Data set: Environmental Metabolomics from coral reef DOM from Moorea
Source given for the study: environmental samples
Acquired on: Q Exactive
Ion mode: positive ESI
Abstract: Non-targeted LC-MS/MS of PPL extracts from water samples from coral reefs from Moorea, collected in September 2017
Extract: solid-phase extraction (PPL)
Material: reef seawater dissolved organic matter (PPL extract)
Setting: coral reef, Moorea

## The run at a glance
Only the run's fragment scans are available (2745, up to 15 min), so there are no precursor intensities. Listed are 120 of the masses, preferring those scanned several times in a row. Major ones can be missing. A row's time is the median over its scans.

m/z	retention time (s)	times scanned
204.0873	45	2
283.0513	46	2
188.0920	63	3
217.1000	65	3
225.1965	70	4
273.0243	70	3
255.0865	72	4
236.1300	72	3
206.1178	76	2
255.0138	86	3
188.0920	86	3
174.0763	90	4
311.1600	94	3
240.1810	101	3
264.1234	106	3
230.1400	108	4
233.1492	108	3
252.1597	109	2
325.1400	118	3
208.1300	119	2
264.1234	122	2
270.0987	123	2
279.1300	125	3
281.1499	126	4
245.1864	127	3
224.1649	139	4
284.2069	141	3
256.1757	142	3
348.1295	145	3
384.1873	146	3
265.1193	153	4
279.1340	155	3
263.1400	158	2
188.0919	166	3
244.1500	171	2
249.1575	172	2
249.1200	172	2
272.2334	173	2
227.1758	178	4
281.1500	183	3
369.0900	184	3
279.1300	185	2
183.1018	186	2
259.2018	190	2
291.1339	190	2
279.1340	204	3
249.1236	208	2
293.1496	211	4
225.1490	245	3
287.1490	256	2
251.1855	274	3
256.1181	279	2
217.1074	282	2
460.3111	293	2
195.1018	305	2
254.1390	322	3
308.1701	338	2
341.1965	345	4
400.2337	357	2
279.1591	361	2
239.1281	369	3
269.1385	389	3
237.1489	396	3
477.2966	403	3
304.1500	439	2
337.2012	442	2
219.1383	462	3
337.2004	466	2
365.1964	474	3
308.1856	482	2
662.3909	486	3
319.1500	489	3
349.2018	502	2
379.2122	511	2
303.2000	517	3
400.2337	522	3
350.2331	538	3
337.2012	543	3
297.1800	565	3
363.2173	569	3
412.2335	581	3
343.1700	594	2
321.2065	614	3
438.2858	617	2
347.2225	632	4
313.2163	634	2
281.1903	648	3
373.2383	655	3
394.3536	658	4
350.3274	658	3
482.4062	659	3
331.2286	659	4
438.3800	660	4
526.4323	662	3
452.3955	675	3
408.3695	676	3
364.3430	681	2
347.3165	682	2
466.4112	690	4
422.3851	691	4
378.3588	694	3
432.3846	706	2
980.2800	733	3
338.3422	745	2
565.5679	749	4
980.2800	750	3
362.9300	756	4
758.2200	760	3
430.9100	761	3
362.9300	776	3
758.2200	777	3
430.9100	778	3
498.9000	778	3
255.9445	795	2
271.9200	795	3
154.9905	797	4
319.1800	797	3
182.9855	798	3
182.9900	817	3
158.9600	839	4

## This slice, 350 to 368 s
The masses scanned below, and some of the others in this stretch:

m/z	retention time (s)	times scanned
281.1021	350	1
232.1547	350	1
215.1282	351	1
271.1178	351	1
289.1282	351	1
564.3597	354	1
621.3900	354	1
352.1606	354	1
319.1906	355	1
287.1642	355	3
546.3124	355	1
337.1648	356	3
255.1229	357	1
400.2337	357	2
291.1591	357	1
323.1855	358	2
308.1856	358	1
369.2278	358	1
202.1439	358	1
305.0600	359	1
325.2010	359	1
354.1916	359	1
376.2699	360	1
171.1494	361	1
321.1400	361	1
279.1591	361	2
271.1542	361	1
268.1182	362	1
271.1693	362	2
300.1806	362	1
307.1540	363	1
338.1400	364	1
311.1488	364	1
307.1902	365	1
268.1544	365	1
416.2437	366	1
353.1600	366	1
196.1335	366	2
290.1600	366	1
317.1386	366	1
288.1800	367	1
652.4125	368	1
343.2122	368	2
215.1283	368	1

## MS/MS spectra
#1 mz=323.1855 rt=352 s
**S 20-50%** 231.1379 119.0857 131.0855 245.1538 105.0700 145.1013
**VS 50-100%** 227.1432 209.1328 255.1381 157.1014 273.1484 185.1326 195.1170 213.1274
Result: Likely formula C18H26O5 ([M+H]+, ion C18H27O5+).
Peak assignments: 105.0700 C8H9+; 119.0857 C9H11+; 157.1014 C12H13+ (C6H14O5 lost); 185.1326 C14H17+ (C4H10O5 lost); 195.1170 C15H15+; 209.1328 C16H17+; 213.1274 C15H17O+; 227.1432 C16H19O+; 231.1379 C15H19O2+ (C3H8O3 lost); 245.1538 C16H21O2+ (C2H6O3 lost); 255.1381 C17H19O2+; 273.1484 C17H21O3+

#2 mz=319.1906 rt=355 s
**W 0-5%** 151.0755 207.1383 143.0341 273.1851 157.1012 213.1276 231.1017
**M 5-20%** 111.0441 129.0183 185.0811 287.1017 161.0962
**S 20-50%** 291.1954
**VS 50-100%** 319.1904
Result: Composition C19H27O4+; not identified further.
Peak assignments: 111.0441 C6H7O2+; 129.0183 C5H5O4+ (C14H22 lost); 143.0341 C6H7O4+ (C13H20 lost); 151.0755 C9H11O2+ (C10H16O2 lost); 157.1012 C12H13+ (C7H14O4 lost); 161.0962 C11H13O+ (C8H14O3 lost); 185.0811 C9H13O4+ (C10H14 lost); 207.1383 C13H19O2+ (C6H8O2 lost); 213.1276 C15H17O+ (C4H10O3 lost); 231.1017 C14H15O3+ (C5H12O lost); 273.1851 C18H25O2+ (CH2O2 lost); 291.1954 C18H27O3+ (CO lost); 319.1904 precursor

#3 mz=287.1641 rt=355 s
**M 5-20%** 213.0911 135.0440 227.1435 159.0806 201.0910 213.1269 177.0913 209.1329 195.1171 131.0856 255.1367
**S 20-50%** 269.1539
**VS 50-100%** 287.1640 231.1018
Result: Composition C18H23O3+; not identified further.
Peak assignments: 135.0440 C8H7O2+ (C10H16O lost); 159.0806 C11H11O+ (C7H12O2 lost); 177.0913 C11H13O2+ (C7H10O lost); 195.1171 C15H15+ (C3H8O3 lost); 201.0910 C13H13O2+ (C5H10O lost); 209.1329 C16H17+ (C2H6O3 lost); 213.0911 C14H13O2+ (C4H10O lost); 213.1269 C15H17O+ (C3H6O2 lost); 227.1435 C16H19O+ (C2H4O2 lost); 231.1018 C14H15O3+ (C4H8 lost); 269.1539 C18H21O2+ (H2O lost); 287.1640 precursor

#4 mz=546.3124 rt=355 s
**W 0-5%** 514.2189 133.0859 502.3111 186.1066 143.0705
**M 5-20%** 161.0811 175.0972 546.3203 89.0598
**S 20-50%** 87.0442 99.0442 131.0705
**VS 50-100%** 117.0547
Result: Likely formula C23H44O13 ([M+NH4]+, ion C23H48NO13+).
Peak assignments: 87.0442 C4H7O2+; 89.0598 C4H9O2+; 99.0442 C5H7O2+; 117.0547 C5H9O3+; 131.0705 C6H11O3+; 161.0811 C7H13O4+; 175.0972 C8H15O4+
Ranked candidates for C23H44O13 [M+NH4]+: 18% COC(=O)CCOCCOCCOCCOCCOCCOCCOCCOCCOCCC(=O)O; 6% COC(=O)CCOCCOCCOCCOCCOCCOCCOCCOCCOCC(=O)OC; 76% other

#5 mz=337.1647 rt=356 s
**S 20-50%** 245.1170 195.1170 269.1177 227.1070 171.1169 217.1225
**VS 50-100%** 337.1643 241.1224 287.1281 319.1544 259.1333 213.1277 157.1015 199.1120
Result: Composition C18H25O6+; not identified further.
Peak assignments: 157.1015 C12H13+ (C6H12O6 lost); 171.1169 C13H15+ (C5H10O6 lost); 195.1170 C15H15+; 199.1120 C14H15O+ (C4H10O5 lost); 213.1277 C15H17O+ (C3H8O5 lost); 217.1225 C14H17O2+ (C4H8O4 lost); 227.1070 C15H15O2+; 241.1224 C16H17O2+; 245.1170 C15H17O3+ (C3H8O3 lost); 259.1333 C16H19O3+ (C2H6O3 lost); 269.1177 C17H17O3+; 287.1281 C17H19O4+; 319.1544 C18H23O5+ (H2O lost); 337.1643 precursor

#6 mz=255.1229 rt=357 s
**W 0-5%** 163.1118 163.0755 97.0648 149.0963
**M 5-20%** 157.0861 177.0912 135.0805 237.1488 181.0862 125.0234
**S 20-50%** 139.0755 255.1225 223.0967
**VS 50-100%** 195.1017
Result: Likely formula C13H18O5 ([M+H]+, ion C13H19O5+).
Peak assignments: 97.0648 C6H9O+ (C7H10O4 lost); 125.0234 C6H5O3+ (C7H14O2 lost); 135.0805 C9H11O+ (C4H8O4 lost); 139.0755 C8H11O2+ (C5H8O3 lost); 157.0861 C8H13O3+ (C5H6O2 lost); 163.0755 C10H11O2+ (C3H8O3 lost); 163.1118 C11H15O+ (C2H4O4 lost); 177.0912 C11H13O2+ (C2H6O3 lost); 181.0862 C10H13O3+ (C3H6O2 lost); 195.1017 C11H15O3+ (C2H4O2 lost); 223.0967 C12H15O4+ (CH4O lost); 255.1225 precursor

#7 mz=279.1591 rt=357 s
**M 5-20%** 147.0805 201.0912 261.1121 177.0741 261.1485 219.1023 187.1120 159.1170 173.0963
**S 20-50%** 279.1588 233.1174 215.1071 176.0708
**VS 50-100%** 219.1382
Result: Composition C16H23O4+; not identified further.
Peak assignments: 147.0805 C10H11O+ (C6H12O3 lost); 159.1170 C12H15+ (C4H8O4 lost); 173.0963 C12H13O+ (C4H10O3 lost); 187.1120 C13H15O+ (C3H8O3 lost); 201.0912 C13H13O2+; 215.1071 C14H15O2+; 219.1023 C13H15O3+ (C3H8O lost); 219.1382 C14H19O2+ (C2H4O2 lost); 233.1174 C14H17O3+ (C2H6O lost); 261.1485 C16H21O3+ (H2O lost); 279.1588 precursor

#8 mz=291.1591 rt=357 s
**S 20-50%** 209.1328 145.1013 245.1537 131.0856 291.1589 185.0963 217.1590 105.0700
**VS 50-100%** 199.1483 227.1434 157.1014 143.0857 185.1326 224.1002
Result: Composition C17H23O4+; not identified further.
Peak assignments: 105.0700 C8H9+ (C9H14O4 lost); 143.0857 C11H11+ (C6H12O4 lost); 157.1014 C12H13+ (C5H10O4 lost); 185.0963 C13H13O+ (C4H10O3 lost); 185.1326 C14H17+ (C3H6O4 lost); 199.1483 C15H19+ (C2H4O4 lost); 209.1328 C16H17+; 217.1590 C15H21O+ (C2H2O3 lost); 227.1434 C16H19O+ (CH2O2 + H2O lost); 245.1537 C16H21O2+ (CH2O2 lost); 291.1589 precursor

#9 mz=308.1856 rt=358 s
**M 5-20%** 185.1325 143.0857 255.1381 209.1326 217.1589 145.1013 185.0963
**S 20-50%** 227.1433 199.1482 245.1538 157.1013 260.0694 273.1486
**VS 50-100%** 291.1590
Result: Likely formula C17H22O4 ([M+NH4]+, ion C17H26NO4+).
Peak assignments: 143.0857 C11H11+ (C6H15NO4 lost); 157.1013 C12H13+ (C5H13NO4 lost); 185.1325 C14H17+ (C3H9NO4 lost); 199.1482 C15H19+ (C2H7NO4 lost); 209.1326 C16H17+; 217.1589 C15H21O+ (C2H5NO3 lost); 227.1433 C16H19O+; 245.1538 C16H21O2+ (CH5NO2 lost); 255.1381 C17H19O2+ (2 H2O + NH3 lost); 273.1486 C17H21O3+ (H2O + NH3 lost); 291.1590 C17H23O4+ (NH3 lost)

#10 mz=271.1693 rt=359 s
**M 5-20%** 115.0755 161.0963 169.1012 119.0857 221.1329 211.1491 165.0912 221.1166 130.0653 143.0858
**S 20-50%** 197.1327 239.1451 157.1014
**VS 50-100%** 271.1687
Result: Composition C18H23O2+; not identified further.
Peak assignments: 115.0755 C6H11O2+ (C12H12 lost); 119.0857 C9H11+ (C9H12O2 lost); 143.0858 C11H11+ (C7H12O2 lost); 157.1014 C12H13+ (C6H10O2 lost); 161.0963 C11H13O+ (C7H10O lost); 165.0912 C10H13O2+ (C8H10 lost); 169.1012 C13H13+ (C5H10O2 lost); 197.1327 C15H17+ (C3H6O2 lost); 211.1491 C16H19+ (C2H4O2 lost); 221.1329 C17H17+; 271.1687 precursor

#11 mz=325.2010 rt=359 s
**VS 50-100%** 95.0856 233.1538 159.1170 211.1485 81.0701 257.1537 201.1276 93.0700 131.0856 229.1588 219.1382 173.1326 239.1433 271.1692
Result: Composition C18H29O5+; not identified further.
Peak assignments: 81.0701 C6H9+; 93.0700 C7H9+; 95.0856 C7H11+; 159.1170 C12H15+ (C6H14O5 lost); 173.1326 C13H17+ (C5H12O5 lost); 211.1485 C16H19+; 219.1382 C14H19O2+ (C4H10O3 lost); 229.1588 C16H21O+; 233.1538 C15H21O2+ (C3H8O3 lost); 239.1433 C17H19O+; 257.1537 C17H21O2+; 271.1692 C18H23O2+ (3 H2O lost)

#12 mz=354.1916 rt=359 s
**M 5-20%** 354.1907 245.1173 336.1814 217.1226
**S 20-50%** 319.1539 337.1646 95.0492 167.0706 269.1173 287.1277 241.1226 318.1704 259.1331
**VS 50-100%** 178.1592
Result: Composition C18H28NO6+; not identified further.
Peak assignments: 95.0492 C6H7O+; 167.0706 C9H11O3+ (C9H17NO3 lost); 178.1592 C12H20N+ (C6H8O6 lost); 217.1226 C14H17O2+ (C4H11NO4 lost); 241.1226 C16H17O2+; 245.1173 C15H17O3+; 259.1331 C16H19O3+; 269.1173 C17H17O3+; 287.1277 C17H19O4+; 318.1704 C18H24NO4+ (2 H2O lost); 319.1539 C18H23O5+ (H2O + NH3 lost); 336.1814 C18H26NO5+ (H2O lost); 337.1646 C18H25O6+ (NH3 lost); 354.1907 precursor

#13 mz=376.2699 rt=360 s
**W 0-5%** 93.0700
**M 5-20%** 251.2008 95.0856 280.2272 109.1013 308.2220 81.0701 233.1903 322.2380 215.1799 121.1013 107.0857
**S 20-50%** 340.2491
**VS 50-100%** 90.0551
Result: Likely formula C19H37NO6 ([M+H]+, ion C19H38NO6+).
Peak assignments: 81.0701 C6H9+; 90.0551 C3H8NO2+; 93.0700 C7H9+; 95.0856 C7H11+; 107.0857 C8H11+; 109.1013 C8H13+; 121.1013 C9H13+; 215.1799 C16H23+; 233.1903 C16H25O+; 251.2008 C16H27O2+; 280.2272 C17H30NO2+; 308.2220 C18H30NO3+; 322.2380 C19H32NO3+ (3 H2O lost); 340.2491 C19H34NO4+ (2 H2O lost)

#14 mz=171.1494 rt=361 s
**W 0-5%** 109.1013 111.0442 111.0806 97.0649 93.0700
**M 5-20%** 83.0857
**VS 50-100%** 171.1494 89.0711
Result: Likely formula C9H18N2O ([M+H]+, ion C9H19N2O+).
Peak assignments: 83.0857 C6H11+ (C3H8N2O lost); 89.0711 C3H9N2O+ (C6H10 lost); 109.1013 C8H13+ (CH6N2O lost); 171.1494 precursor
Ranked candidates for C9H18N2O [M+H]+: 14% 3-Cyclohexyl-1,1-dimethylurea, CN(C)C(=O)NC1CCCCC1; 5% 1-Cyclohexyl-3-ethylurea, CCNC(=O)NC1CCCCC1; 81% other

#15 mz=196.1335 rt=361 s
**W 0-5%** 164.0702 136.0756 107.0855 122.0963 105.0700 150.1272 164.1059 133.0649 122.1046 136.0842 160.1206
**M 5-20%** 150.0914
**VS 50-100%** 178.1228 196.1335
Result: Composition C11H18NO2+; not identified further.
Peak assignments: 150.0914 C9H12NO+ (C2H6O lost); 178.1228 C11H16NO+ (H2O lost); 196.1335 precursor

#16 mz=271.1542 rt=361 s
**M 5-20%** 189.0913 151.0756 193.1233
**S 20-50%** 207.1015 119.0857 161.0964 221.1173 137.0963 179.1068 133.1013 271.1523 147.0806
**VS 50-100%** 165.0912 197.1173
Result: Likely formula C14H22O5 ([M+H]+, ion C14H23O5+).
Peak assignments: 119.0857 C9H11+ (C5H12O5 lost); 133.1013 C10H13+ (C4H10O5 lost); 137.0963 C9H13O+ (C5H10O4 lost); 147.0806 C10H11O+; 151.0756 C9H11O2+ (C5H12O3 lost); 161.0964 C11H13O+; 165.0912 C10H13O2+ (C4H10O3 lost); 179.1068 C11H15O2+ (C3H8O3 lost); 189.0913 C12H13O2+; 193.1233 C12H17O2+ (C2H6O3 lost); 197.1173 C11H17O3+ (C3H6O2 lost); 207.1015 C12H15O3+; 221.1173 C13H17O3+; 271.1523 precursor

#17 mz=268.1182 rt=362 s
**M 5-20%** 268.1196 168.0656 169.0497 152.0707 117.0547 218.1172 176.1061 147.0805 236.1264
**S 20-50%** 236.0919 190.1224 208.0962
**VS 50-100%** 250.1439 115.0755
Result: Ion formula probably C13H18NO5+. This ion alone may not settle the call.
Peak assignments: 115.0755 C6H11O2+ (C7H7NO3 lost); 117.0547 C5H9O3+ (C8H9NO2 lost); 147.0805 C10H11O+ (C3H7NO4 lost); 152.0707 C8H10NO2+ (C5H8O3 lost); 168.0656 C8H10NO3+ (C5H8O2 lost); 169.0497 C8H9O4+ (C5H9NO lost); 190.1224 C12H16NO+ (CH2O4 lost); 208.0962 C11H14NO3+ (C2H4O2 lost); 236.0919 C12H14NO4+ (CH4O lost); 268.1196 precursor

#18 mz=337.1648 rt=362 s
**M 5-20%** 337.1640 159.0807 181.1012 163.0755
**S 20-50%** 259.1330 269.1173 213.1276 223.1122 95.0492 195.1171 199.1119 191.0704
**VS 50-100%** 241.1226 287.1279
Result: Composition C18H25O6+; not identified further.
Peak assignments: 95.0492 C6H7O+; 159.0807 C11H11O+ (C7H14O5 lost); 163.0755 C10H11O2+ (C8H14O4 lost); 181.1012 C14H13+; 191.0704 C11H11O3+ (C7H14O3 lost); 195.1171 C15H15+; 199.1119 C14H15O+ (C4H10O5 lost); 213.1276 C15H17O+ (C3H8O5 lost); 223.1122 C16H15O+; 241.1226 C16H17O2+; 259.1330 C16H19O3+ (C2H6O3 lost); 269.1173 C17H17O3+; 287.1279 C17H19O4+; 337.1640 precursor

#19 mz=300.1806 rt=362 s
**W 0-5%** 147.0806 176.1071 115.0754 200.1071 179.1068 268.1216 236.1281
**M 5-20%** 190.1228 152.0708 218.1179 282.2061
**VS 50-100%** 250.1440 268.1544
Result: Composition C15H26NO5+; not identified further.
Peak assignments: 152.0708 C8H10NO2+ (C7H16O3 lost); 190.1228 C12H16NO+; 218.1179 C13H16NO2+; 250.1440 C14H20NO3+; 268.1544 C14H22NO4+ (CH4O lost)

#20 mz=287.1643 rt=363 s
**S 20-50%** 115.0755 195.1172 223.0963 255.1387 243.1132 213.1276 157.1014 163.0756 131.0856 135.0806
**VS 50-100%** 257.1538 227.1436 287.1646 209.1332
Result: Composition C18H23O3+; not identified further.
Peak assignments: 115.0755 C6H11O2+ (C12H12O lost); 135.0806 C9H11O+ (C9H12O2 lost); 157.1014 C12H13+ (C6H10O3 lost); 163.0756 C10H11O2+ (C8H12O lost); 195.1172 C15H15+ (C3H8O3 lost); 209.1332 C16H17+ (C2H6O3 lost); 213.1276 C15H17O+ (C3H6O2 lost); 227.1436 C16H19O+ (C2H4O2 lost); 255.1387 C17H19O2+ (CH4O lost); 257.1538 C17H21O2+ (CH2O lost); 287.1646 precursor

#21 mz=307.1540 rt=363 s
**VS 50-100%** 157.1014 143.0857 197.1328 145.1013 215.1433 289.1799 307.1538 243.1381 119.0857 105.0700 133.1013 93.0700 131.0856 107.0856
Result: Composition C17H23O5+; not identified further.
Peak assignments: 93.0700 C7H9+; 105.0700 C8H9+; 107.0856 C8H11+; 119.0857 C9H11+ (C8H12O5 lost); 133.1013 C10H13+ (C7H10O5 lost); 143.0857 C11H11+ (C6H12O5 lost); 157.1014 C12H13+ (C5H10O5 lost); 197.1328 C15H17+ (C2H6O5 lost); 215.1433 C15H19O+ (C2H4O4 lost); 243.1381 C16H19O2+ (CH2O2 + H2O lost); 307.1538 precursor

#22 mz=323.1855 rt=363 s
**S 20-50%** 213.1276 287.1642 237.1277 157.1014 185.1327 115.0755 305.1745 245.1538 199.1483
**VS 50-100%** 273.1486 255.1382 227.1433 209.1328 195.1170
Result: Composition C18H27O5+; not identified further.
Peak assignments: 115.0755 C6H11O2+; 157.1014 C12H13+ (C6H14O5 lost); 185.1327 C14H17+ (C4H10O5 lost); 195.1170 C15H15+; 199.1483 C15H19+ (C3H8O5 lost); 209.1328 C16H17+; 213.1276 C15H17O+; 227.1433 C16H19O+; 237.1277 C17H17O+; 245.1538 C16H21O2+ (C2H6O3 lost); 255.1382 C17H19O2+; 273.1486 C17H21O3+; 287.1642 C18H23O3+ (2 H2O lost); 305.1745 C18H25O4+ (H2O lost)

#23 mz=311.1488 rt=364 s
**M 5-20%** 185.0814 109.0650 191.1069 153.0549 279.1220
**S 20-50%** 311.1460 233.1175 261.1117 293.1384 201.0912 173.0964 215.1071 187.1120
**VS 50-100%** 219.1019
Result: Likely formula C16H22O6 ([M+H]+, ion C16H23O6+).
Peak assignments: 109.0650 C7H9O+; 153.0549 C8H9O3+ (C8H14O3 lost); 173.0964 C12H13O+ (C4H10O5 lost); 185.0814 C9H13O4+ (C7H10O2 lost); 187.1120 C13H15O+ (C3H8O5 lost); 191.1069 C12H15O2+ (C4H8O4 lost); 201.0912 C13H13O2+; 215.1071 C14H15O2+; 219.1019 C13H15O3+ (C3H8O3 lost); 233.1175 C14H17O3+ (C2H6O3 lost); 261.1117 C15H17O4+; 293.1384 C16H21O5+ (H2O lost); 311.1460 precursor

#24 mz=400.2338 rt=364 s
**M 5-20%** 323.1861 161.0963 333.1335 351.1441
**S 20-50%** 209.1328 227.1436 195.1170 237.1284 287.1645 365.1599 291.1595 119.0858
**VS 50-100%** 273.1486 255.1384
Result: Likely formula C20H30O7 ([M+NH4]+, ion C20H34NO7+).
Peak assignments: 119.0858 C9H11+; 161.0963 C11H13O+; 195.1170 C15H15+; 209.1328 C16H17+; 237.1284 C17H17O+; 255.1384 C17H19O2+; 273.1486 C17H21O3+; 287.1645 C18H23O3+; 291.1595 C17H23O4+; 323.1861 C18H27O5+ (C2H7NO2 lost)

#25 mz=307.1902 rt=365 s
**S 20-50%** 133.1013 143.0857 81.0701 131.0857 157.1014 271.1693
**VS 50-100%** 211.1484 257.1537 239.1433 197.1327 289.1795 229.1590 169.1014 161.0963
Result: Composition C18H27O4+; not identified further.
Peak assignments: 81.0701 C6H9+; 133.1013 C10H13+ (C8H14O4 lost); 143.0857 C11H11+ (C7H16O4 lost); 157.1014 C12H13+ (C6H14O4 lost); 161.0963 C11H13O+ (C7H14O3 lost); 197.1327 C15H17+; 211.1484 C16H19+; 229.1590 C16H21O+ (C2H6O3 lost); 239.1433 C17H19O+; 257.1537 C17H21O2+; 271.1693 C18H23O2+ (2 H2O lost); 289.1795 C18H25O3+ (H2O lost)

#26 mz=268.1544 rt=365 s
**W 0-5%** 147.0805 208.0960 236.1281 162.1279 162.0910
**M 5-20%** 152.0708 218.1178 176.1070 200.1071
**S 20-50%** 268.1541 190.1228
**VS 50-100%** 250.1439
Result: Composition C14H22NO4+; not identified further.
Peak assignments: 147.0805 C10H11O+ (C4H11NO3 lost); 152.0708 C8H10NO2+ (C6H12O2 lost); 176.1070 C11H14NO+ (C3H8O3 lost); 190.1228 C12H16NO+ (C2H6O3 lost); 200.1071 C13H14NO+; 218.1178 C13H16NO2+; 250.1439 C14H20NO3+ (H2O lost); 268.1541 precursor

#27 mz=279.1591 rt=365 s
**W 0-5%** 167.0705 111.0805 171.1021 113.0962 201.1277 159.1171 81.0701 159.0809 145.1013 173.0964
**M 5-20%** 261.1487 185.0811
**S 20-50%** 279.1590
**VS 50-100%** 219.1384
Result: Composition C16H23O4+; not identified further.
Peak assignments: 111.0805 C7H11O+ (C9H12O3 lost); 167.0705 C9H11O3+ (C7H12O lost); 185.0811 C9H13O4+ (C7H10 lost); 219.1384 C14H19O2+ (C2H4O2 lost); 261.1487 C16H21O3+ (H2O lost); 279.1590 precursor

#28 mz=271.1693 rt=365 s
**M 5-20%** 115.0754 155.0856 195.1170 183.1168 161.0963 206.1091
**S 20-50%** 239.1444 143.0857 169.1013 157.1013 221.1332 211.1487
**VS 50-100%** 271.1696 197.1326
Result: Composition C18H23O2+; not identified further.
Peak assignments: 115.0754 C6H11O2+ (C12H12 lost); 143.0857 C11H11+ (C7H12O2 lost); 155.0856 C12H11+ (C6H12O2 lost); 157.1013 C12H13+ (C6H10O2 lost); 161.0963 C11H13O+ (C7H10O lost); 169.1013 C13H13+ (C5H10O2 lost); 183.1168 C14H15+ (C4H8O2 lost); 195.1170 C15H15+ (C3H8O2 lost); 197.1326 C15H17+ (C3H6O2 lost); 206.1091 C16H14+•; 211.1487 C16H19+ (C2H4O2 lost); 221.1332 C17H17+; 271.1696 precursor

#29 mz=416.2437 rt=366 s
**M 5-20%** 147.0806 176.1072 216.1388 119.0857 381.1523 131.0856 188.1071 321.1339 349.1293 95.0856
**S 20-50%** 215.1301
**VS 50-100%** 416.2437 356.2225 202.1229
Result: Composition C24H34NO5+; not identified further.
Peak assignments: 95.0856 C7H11+; 119.0857 C9H11+; 147.0806 C10H11O+; 176.1072 C11H14NO+; 188.1071 C12H14NO+; 202.1229 C13H16NO+; 215.1301 C14H17NO+•; 216.1388 C14H18NO+; 356.2225 C22H30NO3+ (C2H4O2 lost); 416.2437 precursor

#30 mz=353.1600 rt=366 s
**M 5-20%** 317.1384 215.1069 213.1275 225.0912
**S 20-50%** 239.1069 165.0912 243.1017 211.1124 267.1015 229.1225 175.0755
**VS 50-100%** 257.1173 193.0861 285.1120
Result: Likely formula C18H24O7 ([M+H]+, ion C18H25O7+).
Peak assignments: 165.0912 C10H13O2+ (C8H12O5 lost); 175.0755 C11H11O2+ (C7H14O5 lost); 193.0861 C11H13O3+ (C7H12O4 lost); 211.1124 C15H15O+; 213.1275 C15H17O+ (C3H8O6 lost); 215.1069 C14H15O2+ (C4H10O5 lost); 225.0912 C15H13O2+; 229.1225 C15H17O2+ (C3H8O5 lost); 239.1069 C16H15O2+; 243.1017 C15H15O3+; 257.1173 C16H17O3+; 267.1015 C17H15O3+; 285.1120 C17H17O4+; 317.1384 C18H21O5+ (2 H2O lost)

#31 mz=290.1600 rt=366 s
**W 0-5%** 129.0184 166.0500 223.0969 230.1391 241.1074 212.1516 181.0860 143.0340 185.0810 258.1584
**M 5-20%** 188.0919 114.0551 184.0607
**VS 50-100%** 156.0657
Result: Likely formula C13H23NO6 ([M+H]+, ion C13H24NO6+).
Peak assignments: 114.0551 C5H8NO2+ (C8H16O4 lost); 129.0184 C5H5O4+ (C8H19NO2 lost); 156.0657 C7H10NO3+ (C6H14O3 lost); 188.0919 C8H14NO4+ (C5H10O2 lost)

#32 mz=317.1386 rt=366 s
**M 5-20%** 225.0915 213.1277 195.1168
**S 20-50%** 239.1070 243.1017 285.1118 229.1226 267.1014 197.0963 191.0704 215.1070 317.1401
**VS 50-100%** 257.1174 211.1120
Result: Elutes with scan 30, and the two masses fit one molecule, C18H24O7, as [M+H]+ there and [M+H-2H2O]+ here. The ion is then C18H21O5+.
Peak assignments: 191.0704 C11H11O3+ (C7H10O2 lost); 195.1168 C15H15+ (C3H6O5 lost); 197.0963 C14H13O+ (C4H8O4 lost); 211.1120 C15H15O+ (C3H6O4 lost); 213.1277 C15H17O+ (C3H4O4 lost); 215.1070 C14H15O2+ (C4H6O3 lost); 225.0915 C15H13O2+ (C3H8O3 lost); 229.1226 C15H17O2+ (C3H4O3 lost); 239.1070 C16H15O2+ (C2H6O3 lost); 243.1017 C15H15O3+ (C3H6O2 lost); 257.1174 C16H17O3+ (C2H4O2 lost); 267.1014 C17H15O3+; 285.1118 C17H17O4+ (CH4O lost); 317.1401 precursor

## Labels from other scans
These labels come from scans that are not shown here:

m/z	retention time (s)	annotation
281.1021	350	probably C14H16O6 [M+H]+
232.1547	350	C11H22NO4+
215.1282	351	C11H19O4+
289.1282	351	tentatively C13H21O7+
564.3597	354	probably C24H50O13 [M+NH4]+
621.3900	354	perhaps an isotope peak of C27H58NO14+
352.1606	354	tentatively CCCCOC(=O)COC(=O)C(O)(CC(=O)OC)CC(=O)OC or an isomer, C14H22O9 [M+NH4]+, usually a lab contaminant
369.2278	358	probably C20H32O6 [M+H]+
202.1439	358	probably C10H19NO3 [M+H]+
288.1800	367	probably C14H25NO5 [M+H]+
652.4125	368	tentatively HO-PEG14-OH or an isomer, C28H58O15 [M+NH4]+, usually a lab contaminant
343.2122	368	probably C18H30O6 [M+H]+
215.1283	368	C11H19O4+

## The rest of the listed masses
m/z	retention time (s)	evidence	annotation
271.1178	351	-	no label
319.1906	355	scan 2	C19H27O4+
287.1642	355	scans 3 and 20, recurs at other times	C18H23O3+ (perhaps background, or a peak's tail)
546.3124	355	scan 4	probably C23H44O13 [M+NH4]+
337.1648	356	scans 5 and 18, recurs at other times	C18H25O6+ (perhaps background, or a peak's tail)
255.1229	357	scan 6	probably C13H18O5 [M+H]+
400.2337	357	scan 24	probably C20H30O7 [M+NH4]+
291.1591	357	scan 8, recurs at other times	C17H23O4+ (perhaps background, or a peak's tail)
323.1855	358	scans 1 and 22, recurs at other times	probably C18H26O5 [M+H]+ (perhaps background, or a peak's tail)
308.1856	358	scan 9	probably C17H22O4 [M+NH4]+
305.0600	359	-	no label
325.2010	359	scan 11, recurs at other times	C18H29O5+ (perhaps background, or a peak's tail)
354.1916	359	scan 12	C18H28NO6+
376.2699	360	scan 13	probably C19H37NO6 [M+H]+
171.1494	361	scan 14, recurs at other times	probably C9H18N2O [M+H]+ (perhaps background, or a peak's tail)
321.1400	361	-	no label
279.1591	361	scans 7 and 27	C16H23O4+
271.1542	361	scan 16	probably C14H22O5 [M+H]+
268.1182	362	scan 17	tentatively C13H18NO5+
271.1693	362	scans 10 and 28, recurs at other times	C18H23O2+ (perhaps background, or a peak's tail)
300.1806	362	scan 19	C15H26NO5+
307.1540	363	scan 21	C17H23O5+
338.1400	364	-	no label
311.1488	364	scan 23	probably C16H22O6 [M+H]+
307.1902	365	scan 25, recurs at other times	C18H27O4+ (perhaps background, or a peak's tail)
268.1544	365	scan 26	C14H22NO4+
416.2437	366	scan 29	C24H34NO5+
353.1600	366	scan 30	probably C18H24O7 [M+H]+
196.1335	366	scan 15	C11H18NO2+
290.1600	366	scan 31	probably C13H23NO6 [M+H]+
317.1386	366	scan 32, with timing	probably [M+H-2H2O]+ of the molecule that gives 353.1600 (C18H24O7)

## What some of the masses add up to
- At 366 s, 2 masses probably come from one molecule, C18H24O7: 353.1600 [M+H]+ and 317.1386 [M+H-2H2O]+.